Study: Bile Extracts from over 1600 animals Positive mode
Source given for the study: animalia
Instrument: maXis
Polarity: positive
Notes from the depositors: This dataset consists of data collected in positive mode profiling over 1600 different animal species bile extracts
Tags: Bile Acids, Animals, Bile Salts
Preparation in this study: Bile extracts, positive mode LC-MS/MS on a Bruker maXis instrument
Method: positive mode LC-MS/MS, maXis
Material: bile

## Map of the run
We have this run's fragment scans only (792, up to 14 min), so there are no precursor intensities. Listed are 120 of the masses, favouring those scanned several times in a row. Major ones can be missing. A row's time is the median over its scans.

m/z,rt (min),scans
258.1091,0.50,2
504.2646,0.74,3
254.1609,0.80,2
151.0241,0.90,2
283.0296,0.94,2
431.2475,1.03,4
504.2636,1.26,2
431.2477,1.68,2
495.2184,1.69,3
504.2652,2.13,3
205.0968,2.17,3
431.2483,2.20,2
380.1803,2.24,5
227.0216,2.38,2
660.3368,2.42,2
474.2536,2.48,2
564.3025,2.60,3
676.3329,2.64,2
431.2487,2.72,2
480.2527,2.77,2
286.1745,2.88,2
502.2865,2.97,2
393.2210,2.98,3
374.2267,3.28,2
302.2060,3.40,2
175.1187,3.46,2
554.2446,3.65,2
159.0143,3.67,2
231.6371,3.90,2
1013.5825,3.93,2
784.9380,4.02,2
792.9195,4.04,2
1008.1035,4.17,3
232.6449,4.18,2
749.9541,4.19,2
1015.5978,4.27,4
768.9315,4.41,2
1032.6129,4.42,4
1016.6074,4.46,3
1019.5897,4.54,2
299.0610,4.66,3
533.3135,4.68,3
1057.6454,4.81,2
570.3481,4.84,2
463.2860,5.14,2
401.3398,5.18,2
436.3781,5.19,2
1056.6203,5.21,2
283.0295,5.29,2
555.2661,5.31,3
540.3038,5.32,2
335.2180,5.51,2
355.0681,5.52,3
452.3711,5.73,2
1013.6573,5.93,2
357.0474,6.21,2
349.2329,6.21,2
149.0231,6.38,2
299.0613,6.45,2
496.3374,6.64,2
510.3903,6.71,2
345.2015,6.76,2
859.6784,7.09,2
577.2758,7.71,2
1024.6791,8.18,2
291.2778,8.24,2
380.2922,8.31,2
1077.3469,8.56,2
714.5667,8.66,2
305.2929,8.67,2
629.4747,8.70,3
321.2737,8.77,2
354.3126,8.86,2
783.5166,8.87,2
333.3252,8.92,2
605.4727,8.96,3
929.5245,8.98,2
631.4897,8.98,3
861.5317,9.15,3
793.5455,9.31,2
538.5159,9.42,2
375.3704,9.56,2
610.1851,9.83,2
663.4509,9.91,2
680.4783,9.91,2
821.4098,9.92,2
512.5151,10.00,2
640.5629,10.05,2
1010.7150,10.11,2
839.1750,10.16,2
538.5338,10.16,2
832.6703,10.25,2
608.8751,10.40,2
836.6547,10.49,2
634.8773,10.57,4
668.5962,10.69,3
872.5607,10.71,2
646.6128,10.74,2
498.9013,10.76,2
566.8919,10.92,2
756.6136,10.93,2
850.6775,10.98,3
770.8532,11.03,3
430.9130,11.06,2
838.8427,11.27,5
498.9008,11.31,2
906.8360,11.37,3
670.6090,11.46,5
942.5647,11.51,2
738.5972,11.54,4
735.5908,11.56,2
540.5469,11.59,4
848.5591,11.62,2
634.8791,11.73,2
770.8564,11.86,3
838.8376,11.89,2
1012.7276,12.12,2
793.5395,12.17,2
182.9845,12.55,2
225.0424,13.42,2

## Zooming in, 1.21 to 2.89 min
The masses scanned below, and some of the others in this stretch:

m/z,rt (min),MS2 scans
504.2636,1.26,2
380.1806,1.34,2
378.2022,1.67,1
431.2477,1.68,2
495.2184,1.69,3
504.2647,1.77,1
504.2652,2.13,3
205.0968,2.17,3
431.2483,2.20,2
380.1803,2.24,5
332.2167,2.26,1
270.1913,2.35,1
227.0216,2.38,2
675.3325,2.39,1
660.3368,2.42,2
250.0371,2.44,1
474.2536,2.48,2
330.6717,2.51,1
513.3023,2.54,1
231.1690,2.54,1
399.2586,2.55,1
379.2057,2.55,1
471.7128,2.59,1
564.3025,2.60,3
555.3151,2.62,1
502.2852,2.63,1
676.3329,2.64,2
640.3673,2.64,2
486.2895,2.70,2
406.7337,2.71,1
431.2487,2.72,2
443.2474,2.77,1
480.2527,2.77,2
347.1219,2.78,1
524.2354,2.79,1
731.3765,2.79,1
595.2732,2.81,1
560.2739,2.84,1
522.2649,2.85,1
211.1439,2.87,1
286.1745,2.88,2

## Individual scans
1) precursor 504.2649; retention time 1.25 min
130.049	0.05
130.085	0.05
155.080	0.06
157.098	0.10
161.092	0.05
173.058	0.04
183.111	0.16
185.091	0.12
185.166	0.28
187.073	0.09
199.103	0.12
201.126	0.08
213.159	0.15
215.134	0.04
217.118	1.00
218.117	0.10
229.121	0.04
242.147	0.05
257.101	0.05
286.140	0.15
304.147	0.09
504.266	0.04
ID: Tentatively CCC(C)C(N)C(=O)NC(CO)C(=O)NC(CO)C(=O)N1CCCC1C(=O)NC(C(=O)O)C(C)O or a related isomer (C21H37N5O9, [M+H]+). Likely class: Polypeptides.
Chance of each structure for C21H37N5O9 [M+H]+: CCC(C)C(N)C(=O)NC(CO)C(=O)NC(CO)C(=O)N1CCCC1C(=O)NC(C(=O)O)C(C)O (11%); CC(C)C(NC(=O)C(N)C(C)O)C(=O)NC(CO)C(=O)N1CCCC1C(=O)NC(C(=O)O)C(C)O (in silico) (4%); CC(C)C(N)C(=O)NC(C(=O)NC(CO)C(=O)N1CCCC1C(=O)NC(C(=O)O)C(C)O)C(C)O (in silico) (3%); none of these (82%)
Peaks: m/z 504.266 precursor; m/z 286.140 C12H20N3O5+; m/z 242.147 C6H20N5O5+; m/z 229.121 C15H17O2+; m/z 218.117 C13H16NO2+; m/z 217.118 C9H17N2O4+; m/z 213.159 C11H21N2O2+; m/z 201.126 C14H17O+; m/z 199.103 C4H15N4O5+; m/z 185.166 C10H21N2O+; m/z 185.091 C8H13N2O3+; m/z 161.092 C6H13N2O3+; m/z 157.098 C7H13N2O2+; m/z 155.080 C7H11N2O2+; m/z 130.085 C6H12NO2+; m/z 130.049 C5H8NO3+

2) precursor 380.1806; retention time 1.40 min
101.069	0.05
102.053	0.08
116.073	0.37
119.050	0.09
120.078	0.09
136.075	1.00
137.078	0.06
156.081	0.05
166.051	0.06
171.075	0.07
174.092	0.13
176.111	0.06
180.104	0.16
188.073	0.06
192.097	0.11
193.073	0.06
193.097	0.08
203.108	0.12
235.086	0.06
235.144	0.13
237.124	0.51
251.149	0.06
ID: Tentative composition C18H26N3O6+.
Chance of each structure for C18H25N3O6 [M+H]+: Thr-Tyr-Pro, CC(O)C(N)C(=O)NC(Cc1ccc(O)cc1)C(=O)N1CCCC1C(=O)O (23%); Tyr-Thr-Pro, CC(O)C(NC(=O)C(N)Cc1ccc(O)cc1)C(=O)N1CCCC1C(=O)O (9%); none of these (68%)
Peaks: m/z 237.124 C12H17N2O3+; m/z 235.144 C13H19N2O2+; m/z 235.086 C15H11N2O+; m/z 203.108 C13H15O2+; m/z 193.097 C10H13N2O2+; m/z 192.097 C6H14N3O4+; m/z 174.092 C11H12NO+; m/z 171.075 C7H11N2O3+; m/z 156.081 C11H10N+; m/z 136.075 C8H10NO+; m/z 119.050 C8H7O+; m/z 102.053 C4H8NO2+; m/z 101.069 C4H9N2O+

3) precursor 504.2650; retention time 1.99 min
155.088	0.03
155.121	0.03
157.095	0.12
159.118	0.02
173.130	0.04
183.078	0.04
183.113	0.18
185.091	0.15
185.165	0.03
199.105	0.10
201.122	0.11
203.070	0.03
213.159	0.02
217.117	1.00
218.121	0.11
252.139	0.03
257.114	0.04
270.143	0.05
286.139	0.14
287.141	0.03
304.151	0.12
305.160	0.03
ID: Tentatively CCC(C)C(N)C(=O)NC(CO)C(=O)NC(CO)C(=O)N1CCCC1C(=O)NC(C(=O)O)C(C)O or a related isomer (C21H37N5O9, [M+H]+). Likely class: Polypeptides.
Chance of each structure for C21H37N5O9 [M+H]+: CCC(C)C(N)C(=O)NC(CO)C(=O)NC(CO)C(=O)N1CCCC1C(=O)NC(C(=O)O)C(C)O (11%); CC(C)C(NC(=O)C(N)C(C)O)C(=O)NC(CO)C(=O)N1CCCC1C(=O)NC(C(=O)O)C(C)O (in silico) (4%); CC(C)C(N)C(=O)NC(C(=O)NC(CO)C(=O)N1CCCC1C(=O)NC(C(=O)O)C(C)O)C(C)O (in silico) (3%); none of these (82%)
Peaks: m/z 304.151 C12H22N3O6+; m/z 286.139 C12H20N3O5+; m/z 270.143 C12H20N3O4+; m/z 217.117 C9H17N2O4+; m/z 201.122 C9H17N2O3+; m/z 199.105 C4H15N4O5+; m/z 185.091 C8H13N2O3+; m/z 183.113 C9H15N2O2+; m/z 173.130 C13H17+

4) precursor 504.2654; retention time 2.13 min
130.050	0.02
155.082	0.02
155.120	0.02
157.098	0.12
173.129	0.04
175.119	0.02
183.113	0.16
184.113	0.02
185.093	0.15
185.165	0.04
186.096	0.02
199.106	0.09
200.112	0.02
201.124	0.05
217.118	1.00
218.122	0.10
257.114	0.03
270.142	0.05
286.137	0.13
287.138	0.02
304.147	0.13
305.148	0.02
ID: Tentatively CCC(C)C(N)C(=O)NC(CO)C(=O)NC(CO)C(=O)N1CCCC1C(=O)NC(C(=O)O)C(C)O or a related isomer (C21H37N5O9, [M+H]+). Likely class: Polypeptides.
Chance of each structure for C21H37N5O9 [M+H]+: CCC(C)C(N)C(=O)NC(CO)C(=O)NC(CO)C(=O)N1CCCC1C(=O)NC(C(=O)O)C(C)O (11%); CC(C)C(NC(=O)C(N)C(C)O)C(=O)NC(CO)C(=O)N1CCCC1C(=O)NC(C(=O)O)C(C)O (in silico) (4%); CC(C)C(N)C(=O)NC(C(=O)NC(CO)C(=O)N1CCCC1C(=O)NC(C(=O)O)C(C)O)C(C)O (in silico) (3%); none of these (82%)
Peaks: m/z 217.118 C9H17N2O4+; m/z 201.124 C9H17N2O3+; m/z 199.106 C9H15N2O3+; m/z 185.165 C10H21N2O+; m/z 185.093 C8H13N2O3+; m/z 183.113 C9H15N2O2+; m/z 173.129 C8H17N2O2+; m/z 157.098 C7H13N2O2+

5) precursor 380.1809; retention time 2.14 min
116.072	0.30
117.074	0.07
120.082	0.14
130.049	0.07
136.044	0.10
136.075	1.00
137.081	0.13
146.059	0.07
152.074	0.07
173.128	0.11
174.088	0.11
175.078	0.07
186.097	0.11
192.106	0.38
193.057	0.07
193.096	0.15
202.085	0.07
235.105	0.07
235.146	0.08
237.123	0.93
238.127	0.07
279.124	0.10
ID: Tentatively Tyr-Thr-Pro, CC(O)C(NC(=O)C(N)Cc1ccc(O)cc1)C(=O)N1CCCC1C(=O)O or a related isomer (C18H25N3O6, [M+H]+). Likely class: Carboxylic acids and derivatives. This scan alone may not settle the call.
Peaks: m/z 279.124 C15H19O5+; m/z 237.123 C12H17N2O3+; m/z 202.085 C12H12NO2+; m/z 193.096 C10H13N2O2+; m/z 173.128 C8H17N2O2+; m/z 146.059 C9H8NO+; m/z 136.075 C8H10NO+; m/z 130.049 C5H8NO3+; m/z 120.082 C8H10N+; m/z 116.072 C5H10NO2+

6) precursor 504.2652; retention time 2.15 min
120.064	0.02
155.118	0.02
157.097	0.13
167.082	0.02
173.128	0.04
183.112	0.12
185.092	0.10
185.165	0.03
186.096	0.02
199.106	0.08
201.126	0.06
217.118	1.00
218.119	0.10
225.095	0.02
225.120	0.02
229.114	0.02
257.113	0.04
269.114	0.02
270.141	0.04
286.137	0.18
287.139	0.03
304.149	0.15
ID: Tentatively CCC(C)C(N)C(=O)NC(CO)C(=O)NC(CO)C(=O)N1CCCC1C(=O)NC(C(=O)O)C(C)O or a related isomer (C21H37N5O9, [M+H]+). Likely class: Polypeptides.
Chance of each structure for C21H37N5O9 [M+H]+: CCC(C)C(N)C(=O)NC(CO)C(=O)NC(CO)C(=O)N1CCCC1C(=O)NC(C(=O)O)C(C)O (11%); CC(C)C(NC(=O)C(N)C(C)O)C(=O)NC(CO)C(=O)N1CCCC1C(=O)NC(C(=O)O)C(C)O (in silico) (4%); CC(C)C(N)C(=O)NC(C(=O)NC(CO)C(=O)N1CCCC1C(=O)NC(C(=O)O)C(C)O)C(C)O (in silico) (3%); none of these (82%)
Peaks: m/z 304.149 C12H22N3O6+; m/z 270.141 C7H20N5O6+; m/z 257.113 C11H17N2O5+; m/z 218.119 C13H16NO2+; m/z 217.118 C9H17N2O4+; m/z 201.126 C14H17O+; m/z 199.106 C9H15N2O3+; m/z 185.092 C8H13N2O3+; m/z 183.112 C9H15N2O2+; m/z 173.128 C8H17N2O2+; m/z 157.097 C7H13N2O2+

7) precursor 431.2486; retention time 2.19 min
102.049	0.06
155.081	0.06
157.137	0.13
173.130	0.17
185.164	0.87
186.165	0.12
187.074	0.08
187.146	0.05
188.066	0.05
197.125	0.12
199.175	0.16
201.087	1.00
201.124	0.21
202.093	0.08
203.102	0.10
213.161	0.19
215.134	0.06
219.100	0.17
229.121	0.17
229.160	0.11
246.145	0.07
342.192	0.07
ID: Likely formula C19H34N4O7 ([M+H]+, ion C19H35N4O7+). This scan alone may not settle the call.
Peaks: m/z 342.192 C17H28NO6+ (C2H7N3O lost); m/z 246.145 C10H20N3O4+; m/z 229.160 C16H21O+; m/z 229.121 C15H17O2+; m/z 219.100 C13H15O3+; m/z 203.102 C8H15N2O4+; m/z 201.124 C9H17N2O3+; m/z 201.087 C8H13N2O4+; m/z 197.125 C5H17N4O4+; m/z 188.066 C6H10N3O4+; m/z 187.146 C14H19+; m/z 187.074 C12H11O2+; m/z 185.164 C10H21N2O+; m/z 173.130 C8H17N2O2+; m/z 155.081 C7H11N2O2+

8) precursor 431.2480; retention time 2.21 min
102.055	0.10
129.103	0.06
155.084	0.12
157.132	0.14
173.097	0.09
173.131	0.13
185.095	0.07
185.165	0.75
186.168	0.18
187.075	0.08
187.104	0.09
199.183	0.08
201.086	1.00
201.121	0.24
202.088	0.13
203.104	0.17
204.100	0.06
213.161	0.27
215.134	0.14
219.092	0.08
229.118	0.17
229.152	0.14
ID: Likely formula C19H34N4O7 ([M+H]+, ion C19H35N4O7+).
Peaks: m/z 229.152 C11H21N2O3+; m/z 229.118 C10H17N2O4+; m/z 219.092 C15H11N2+; m/z 213.161 C11H21N2O2+; m/z 203.104 C8H15N2O4+; m/z 201.121 C9H17N2O3+; m/z 201.086 C8H13N2O4+; m/z 187.075 C12H11O2+; m/z 185.165 C10H21N2O+; m/z 185.095 C13H13O+; m/z 173.131 C13H17+; m/z 173.097 C12H13O+; m/z 157.132 C8H17N2O+; m/z 155.084 C12H11+; m/z 129.103 C6H13N2O+; m/z 102.055 C4H8NO2+

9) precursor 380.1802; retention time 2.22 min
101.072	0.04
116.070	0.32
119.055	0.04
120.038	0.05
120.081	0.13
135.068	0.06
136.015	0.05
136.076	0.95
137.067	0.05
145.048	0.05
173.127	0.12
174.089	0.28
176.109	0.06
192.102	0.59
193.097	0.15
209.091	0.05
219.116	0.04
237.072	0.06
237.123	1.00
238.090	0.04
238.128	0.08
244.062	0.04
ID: Tentative composition C18H26N3O6+.
Chance of each structure for C18H25N3O6 [M+H]+: Thr-Tyr-Pro, CC(O)C(N)C(=O)NC(Cc1ccc(O)cc1)C(=O)N1CCCC1C(=O)O (23%); Tyr-Thr-Pro, CC(O)C(NC(=O)C(N)Cc1ccc(O)cc1)C(=O)N1CCCC1C(=O)O (9%); none of these (68%)
Peaks: m/z 237.123 C12H17N2O3+; m/z 219.116 C17H15+; m/z 209.091 C10H13N2O3+; m/z 193.097 C10H13N2O2+; m/z 192.102 C11H14NO2+; m/z 174.089 C11H12NO+; m/z 173.127 C8H17N2O2+; m/z 145.048 C6H9O4+; m/z 136.076 C8H10NO+; m/z 120.081 C8H10N+; m/z 116.070 C5H10NO2+; m/z 101.072 C4H9N2O+

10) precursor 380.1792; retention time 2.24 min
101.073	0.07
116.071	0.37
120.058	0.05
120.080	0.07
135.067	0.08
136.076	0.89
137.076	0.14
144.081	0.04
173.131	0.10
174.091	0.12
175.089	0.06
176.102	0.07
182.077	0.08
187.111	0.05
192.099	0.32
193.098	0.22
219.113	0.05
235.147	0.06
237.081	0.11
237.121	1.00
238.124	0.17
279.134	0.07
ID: Tentatively Tyr-Thr-Pro, CC(O)C(NC(=O)C(N)Cc1ccc(O)cc1)C(=O)N1CCCC1C(=O)O or a related isomer (C18H25N3O6, [M+H]+). Likely class: Carboxylic acids and derivatives.
Peaks: m/z 279.134 C14H19N2O4+; m/z 237.121 C12H17N2O3+; m/z 219.113 C12H15N2O2+; m/z 193.098 C10H13N2O2+; m/z 187.111 C13H15O+; m/z 182.077 C4H12N3O5+; m/z 176.102 C6H14N3O3+; m/z 174.091 C11H12NO+; m/z 173.131 C13H17+; m/z 144.081 C10H10N+; m/z 136.076 C8H10NO+; m/z 120.080 C8H10N+; m/z 116.071 C5H10NO2+

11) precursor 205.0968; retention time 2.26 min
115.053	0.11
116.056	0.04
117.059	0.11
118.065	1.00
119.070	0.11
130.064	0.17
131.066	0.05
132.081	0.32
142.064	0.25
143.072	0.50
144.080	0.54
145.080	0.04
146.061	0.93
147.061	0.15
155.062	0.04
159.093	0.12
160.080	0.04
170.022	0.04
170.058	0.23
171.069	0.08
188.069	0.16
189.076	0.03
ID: Putatively Tryptophan (C11H12N2O2, [M+H]+): NC(Cc1c[nH]c2ccccc12)C(=O)O.
Peaks: m/z 188.069 C11H10NO2+ (NH3 lost); m/z 170.058 C11H8NO+ (H2O + NH3 lost); m/z 159.093 C10H11N2+ tryptophan immonium; m/z 146.061 C9H8NO+ (C2H5NO lost); m/z 144.080 C10H10N+ (CH3NO2 lost); m/z 142.064 C10H8N+ (CH5NO2 lost); m/z 132.081 C9H10N+ (piece *Cc1c[nH]c2ccccc12); m/z 130.064 C9H8N+ indolylmethyl (quinolinium); m/z 118.065 C8H8N+ (piece *c1c[nH]c2ccccc12); m/z 115.053 C9H7+ (C2H6N2O2 lost)

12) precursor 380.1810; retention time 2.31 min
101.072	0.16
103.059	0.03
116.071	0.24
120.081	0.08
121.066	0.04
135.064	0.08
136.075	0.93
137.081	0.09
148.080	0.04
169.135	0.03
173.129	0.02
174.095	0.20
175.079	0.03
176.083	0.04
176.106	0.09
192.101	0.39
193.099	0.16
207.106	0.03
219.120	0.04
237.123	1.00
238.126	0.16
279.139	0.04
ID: Tentatively Tyr-Thr-Pro, CC(O)C(NC(=O)C(N)Cc1ccc(O)cc1)C(=O)N1CCCC1C(=O)O or a related isomer (C18H25N3O6, [M+H]+). Likely class: Carboxylic acids and derivatives.
Peaks: m/z 237.123 C12H17N2O3+; m/z 193.099 C15H13+; m/z 192.101 C11H14NO2+; m/z 176.106 C11H14NO+; m/z 136.075 C8H10NO+; m/z 135.064 C5H11O4+; m/z 120.081 C8H10N+; m/z 116.071 C5H10NO2+; m/z 101.072 C4H9N2O+

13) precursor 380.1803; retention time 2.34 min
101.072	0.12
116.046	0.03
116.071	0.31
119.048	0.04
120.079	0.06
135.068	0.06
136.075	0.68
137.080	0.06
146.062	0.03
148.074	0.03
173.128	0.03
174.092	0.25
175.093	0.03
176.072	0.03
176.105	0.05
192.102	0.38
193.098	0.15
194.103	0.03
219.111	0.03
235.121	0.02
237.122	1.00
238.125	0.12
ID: Tentatively Tyr-Thr-Pro, CC(O)C(NC(=O)C(N)Cc1ccc(O)cc1)C(=O)N1CCCC1C(=O)O or a related isomer (C18H25N3O6, [M+H]+). Likely class: Carboxylic acids and derivatives.
Peaks: m/z 237.122 C12H17N2O3+; m/z 193.098 C10H13N2O2+; m/z 192.102 C11H14NO2+; m/z 176.105 C11H14NO+; m/z 174.092 C11H12NO+; m/z 136.075 C8H10NO+; m/z 119.048 C8H7O+; m/z 116.071 C5H10NO2+; m/z 101.072 C4H9N2O+

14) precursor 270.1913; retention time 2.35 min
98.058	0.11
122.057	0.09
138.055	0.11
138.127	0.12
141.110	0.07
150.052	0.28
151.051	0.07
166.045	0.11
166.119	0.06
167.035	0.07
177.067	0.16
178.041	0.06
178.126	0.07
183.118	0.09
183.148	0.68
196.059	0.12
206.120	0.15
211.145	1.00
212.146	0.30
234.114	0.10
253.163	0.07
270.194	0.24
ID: Likely formula C12H23N5O2 ([M+H]+, ion C12H24N5O2+). Likely class: Carboxylic acids and derivatives. This scan alone may not settle the call.
Chance of each structure for C12H23N5O2 [M+H]+: cyclo(L-Leu-Arg), CC(C)CC1NC(=O)C(CCCNC(=N)N)NC1=O (37%); CCC(C)C1NC(=O)C(CCCNC(=N)N)NC1=O (in silico) (6%); none of these (57%)
Peaks: m/z 270.194 precursor; m/z 253.163 C12H21N4O2+ (NH3 lost); m/z 211.145 C11H19N2O2+ (CH5N3 lost); m/z 183.148 C10H19N2O+ (C2H5N3O lost); m/z 138.127 C9H16N+; m/z 138.055 C7H8NO2+

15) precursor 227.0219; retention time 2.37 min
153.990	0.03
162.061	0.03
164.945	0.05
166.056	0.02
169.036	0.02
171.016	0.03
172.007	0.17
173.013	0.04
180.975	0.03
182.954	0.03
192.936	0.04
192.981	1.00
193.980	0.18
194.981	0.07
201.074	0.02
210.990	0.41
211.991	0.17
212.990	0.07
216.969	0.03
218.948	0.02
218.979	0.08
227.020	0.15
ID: Reads as inorganic or metal-containing ion.

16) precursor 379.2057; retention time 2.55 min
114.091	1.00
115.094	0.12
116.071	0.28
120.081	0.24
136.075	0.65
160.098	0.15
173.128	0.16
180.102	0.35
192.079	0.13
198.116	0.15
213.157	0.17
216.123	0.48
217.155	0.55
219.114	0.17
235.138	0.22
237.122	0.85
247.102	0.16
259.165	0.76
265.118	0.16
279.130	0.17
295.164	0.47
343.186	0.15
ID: Mass differences fit 2 H2O to 343.186, C6H10O5 to 217.155. By mass alone: 120.081 C8H10N+, 116.071 C5H10NO2+. Candidate ion formulas, none certain: C16H31N2O8+, score 0.17.

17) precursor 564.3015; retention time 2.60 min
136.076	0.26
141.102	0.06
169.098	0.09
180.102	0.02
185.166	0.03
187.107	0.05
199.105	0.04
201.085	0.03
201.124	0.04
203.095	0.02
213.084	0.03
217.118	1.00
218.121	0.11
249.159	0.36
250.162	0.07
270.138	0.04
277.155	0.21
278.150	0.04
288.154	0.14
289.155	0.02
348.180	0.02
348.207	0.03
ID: Tentative composition C27H42N5O8+. The call may need more than this one scan.
Peaks: m/z 288.154 C12H22N3O5+; m/z 277.155 C15H21N2O3+; m/z 270.138 C7H20N5O6+; m/z 249.159 C14H21N2O2+; m/z 217.118 C9H17N2O4+; m/z 201.124 C9H17N2O3+; m/z 187.107 C8H15N2O3+; m/z 169.098 C8H13N2O2+; m/z 141.102 C7H13N2O+; m/z 136.076 C8H10NO+

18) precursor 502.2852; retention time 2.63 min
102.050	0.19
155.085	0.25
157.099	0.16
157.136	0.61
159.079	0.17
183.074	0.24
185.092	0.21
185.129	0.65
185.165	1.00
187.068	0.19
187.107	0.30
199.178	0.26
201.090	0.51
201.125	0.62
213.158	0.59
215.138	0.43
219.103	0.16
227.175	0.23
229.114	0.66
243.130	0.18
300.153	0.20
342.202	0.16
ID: Tentative composition C22H40N5O8+. The call may need more than this one scan.
Peaks: m/z 243.130 C6H19N4O6+; m/z 229.114 C5H17N4O6+; m/z 227.175 C12H23N2O2+; m/z 215.138 C10H19N2O3+; m/z 213.158 C11H21N2O2+; m/z 201.090 C13H13O2+; m/z 187.107 C8H15N2O3+; m/z 185.165 C10H21N2O+; m/z 185.129 C9H17N2O2+; m/z 185.092 C8H13N2O3+; m/z 157.099 C12H13+; m/z 155.085 C12H11+

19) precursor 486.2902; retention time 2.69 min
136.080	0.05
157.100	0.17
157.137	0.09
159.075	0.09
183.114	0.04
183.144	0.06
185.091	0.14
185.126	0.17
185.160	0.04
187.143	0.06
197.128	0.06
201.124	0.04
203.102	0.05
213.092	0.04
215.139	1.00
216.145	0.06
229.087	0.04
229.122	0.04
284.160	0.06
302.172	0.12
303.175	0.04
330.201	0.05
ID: Likely formula C22H39N5O7 ([M+H]+, ion C22H40N5O7+). Likely class: Polypeptides.
Peaks: m/z 302.172 C13H24N3O5+; m/z 284.160 C13H22N3O4+; m/z 229.122 C15H17O2+; m/z 216.145 C8H18N5O2+; m/z 215.139 C10H19N2O3+; m/z 213.092 C14H13O2+; m/z 203.102 C8H15N2O4+; m/z 201.124 C9H17N2O3+; m/z 197.128 C10H17N2O2+; m/z 187.143 C9H19N2O2+; m/z 185.091 C8H13N2O3+; m/z 183.114 C14H15+; m/z 157.100 C12H13+

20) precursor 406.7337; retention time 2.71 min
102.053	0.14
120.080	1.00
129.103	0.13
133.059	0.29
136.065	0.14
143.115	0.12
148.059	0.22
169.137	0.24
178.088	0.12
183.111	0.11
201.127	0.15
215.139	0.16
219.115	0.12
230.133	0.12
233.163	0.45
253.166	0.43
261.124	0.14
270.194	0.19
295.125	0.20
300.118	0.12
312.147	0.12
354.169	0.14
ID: By mass alone: 102.053 C4H8NO2+.

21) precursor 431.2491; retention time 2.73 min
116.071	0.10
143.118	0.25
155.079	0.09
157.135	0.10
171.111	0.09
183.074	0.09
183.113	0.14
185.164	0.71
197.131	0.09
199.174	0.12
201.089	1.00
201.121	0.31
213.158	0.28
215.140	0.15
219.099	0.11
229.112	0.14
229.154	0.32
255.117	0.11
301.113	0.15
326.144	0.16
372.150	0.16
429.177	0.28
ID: By mass alone: 157.135 C8H17N2O+, 116.071 C5H10NO2+.

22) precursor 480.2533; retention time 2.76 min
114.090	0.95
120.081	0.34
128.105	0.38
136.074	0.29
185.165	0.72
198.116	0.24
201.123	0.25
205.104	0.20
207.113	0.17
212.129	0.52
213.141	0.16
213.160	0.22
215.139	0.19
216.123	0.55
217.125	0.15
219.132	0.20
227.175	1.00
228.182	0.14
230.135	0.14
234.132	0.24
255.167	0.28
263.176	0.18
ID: Candidate ion formulas, none certain: C20H38N3O10+, score 0.11.

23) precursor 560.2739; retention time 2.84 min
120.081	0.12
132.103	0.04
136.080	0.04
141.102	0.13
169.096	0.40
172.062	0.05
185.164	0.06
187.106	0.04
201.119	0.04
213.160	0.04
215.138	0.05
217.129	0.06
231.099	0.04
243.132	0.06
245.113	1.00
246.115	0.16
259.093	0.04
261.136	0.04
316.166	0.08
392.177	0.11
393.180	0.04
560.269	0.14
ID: Likely CC(N)C(=O)N1CCCC1C(=O)NC(Cc1ccccc1)C(=O)N1CCCC1C(=O)NC(CCC(=O)O)C(=O)O or a close isomer (C27H37N5O8, [M+H]+).
Peaks: m/z 560.269 precursor; m/z 245.113 C10H17N2O5+; m/z 243.132 C11H19N2O4+; m/z 217.129 C8H17N4O3+; m/z 215.138 C10H19N2O3+; m/z 213.160 C11H21N2O2+; m/z 185.164 C10H21N2O+; m/z 172.062 C8H6N5+; m/z 169.096 C8H13N2O2+; m/z 141.102 C7H13N2O+; m/z 132.103 C6H14NO2+; m/z 120.081 C8H10N+

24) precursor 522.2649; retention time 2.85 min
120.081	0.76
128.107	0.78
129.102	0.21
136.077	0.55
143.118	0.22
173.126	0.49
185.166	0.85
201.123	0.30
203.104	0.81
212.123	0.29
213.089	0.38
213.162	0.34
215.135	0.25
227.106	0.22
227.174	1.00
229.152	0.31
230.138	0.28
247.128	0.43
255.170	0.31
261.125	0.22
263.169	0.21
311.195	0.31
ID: By mass alone: 120.081 C8H10N+.

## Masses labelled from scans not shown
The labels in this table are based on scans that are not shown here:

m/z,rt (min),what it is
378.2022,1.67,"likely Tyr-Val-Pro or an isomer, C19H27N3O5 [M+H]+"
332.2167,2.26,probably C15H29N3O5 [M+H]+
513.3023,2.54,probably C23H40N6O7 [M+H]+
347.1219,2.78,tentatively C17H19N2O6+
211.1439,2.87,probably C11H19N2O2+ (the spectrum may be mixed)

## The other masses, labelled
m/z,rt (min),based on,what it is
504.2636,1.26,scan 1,"tentatively CCC(C)C(N)C(=O)NC(CO)C(=O)NC(CO)C(=O)N1CCCC1C(=O)NC(C(=O)O)C(C)O or an isomer, C21H37N5O9 [M+H]+"
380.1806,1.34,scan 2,tentatively C18H26N3O6+
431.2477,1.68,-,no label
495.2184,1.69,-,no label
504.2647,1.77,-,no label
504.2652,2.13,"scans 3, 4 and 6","tentatively CCC(C)C(N)C(=O)NC(CO)C(=O)NC(CO)C(=O)N1CCCC1C(=O)NC(C(=O)O)C(C)O or an isomer, C21H37N5O9 [M+H]+"
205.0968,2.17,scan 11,"putatively Tryptophan, C11H12N2O2 [M+H]+"
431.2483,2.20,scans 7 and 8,probably C19H34N4O7 [M+H]+
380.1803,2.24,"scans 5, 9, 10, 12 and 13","tentatively Tyr-Thr-Pro or an isomer, C18H25N3O6 [M+H]+"
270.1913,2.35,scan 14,probably C12H23N5O2 [M+H]+
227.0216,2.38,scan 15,probably an inorganic or metal-containing ion
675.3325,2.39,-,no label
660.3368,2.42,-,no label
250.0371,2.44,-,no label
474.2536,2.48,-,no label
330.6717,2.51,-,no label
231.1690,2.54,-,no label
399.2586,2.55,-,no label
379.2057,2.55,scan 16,no label
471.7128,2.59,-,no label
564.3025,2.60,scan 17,tentatively C27H42N5O8+
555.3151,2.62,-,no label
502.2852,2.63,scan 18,tentatively C22H40N5O8+
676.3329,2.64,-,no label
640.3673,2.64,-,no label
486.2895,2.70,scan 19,probably C22H39N5O7 [M+H]+
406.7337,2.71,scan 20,no label
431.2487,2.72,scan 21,no label
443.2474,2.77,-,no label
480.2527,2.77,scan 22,no label
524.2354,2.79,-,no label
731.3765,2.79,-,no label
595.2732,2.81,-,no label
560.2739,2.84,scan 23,"likely CC(N)C(=O)N1CCCC1C(=O)NC(Cc1ccccc1)C(=O)N1CCCC1C(=O)NC(CCC(=O)O)C(=O)O or an isomer, C27H37N5O8 [M+H]+"
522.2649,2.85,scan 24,no label
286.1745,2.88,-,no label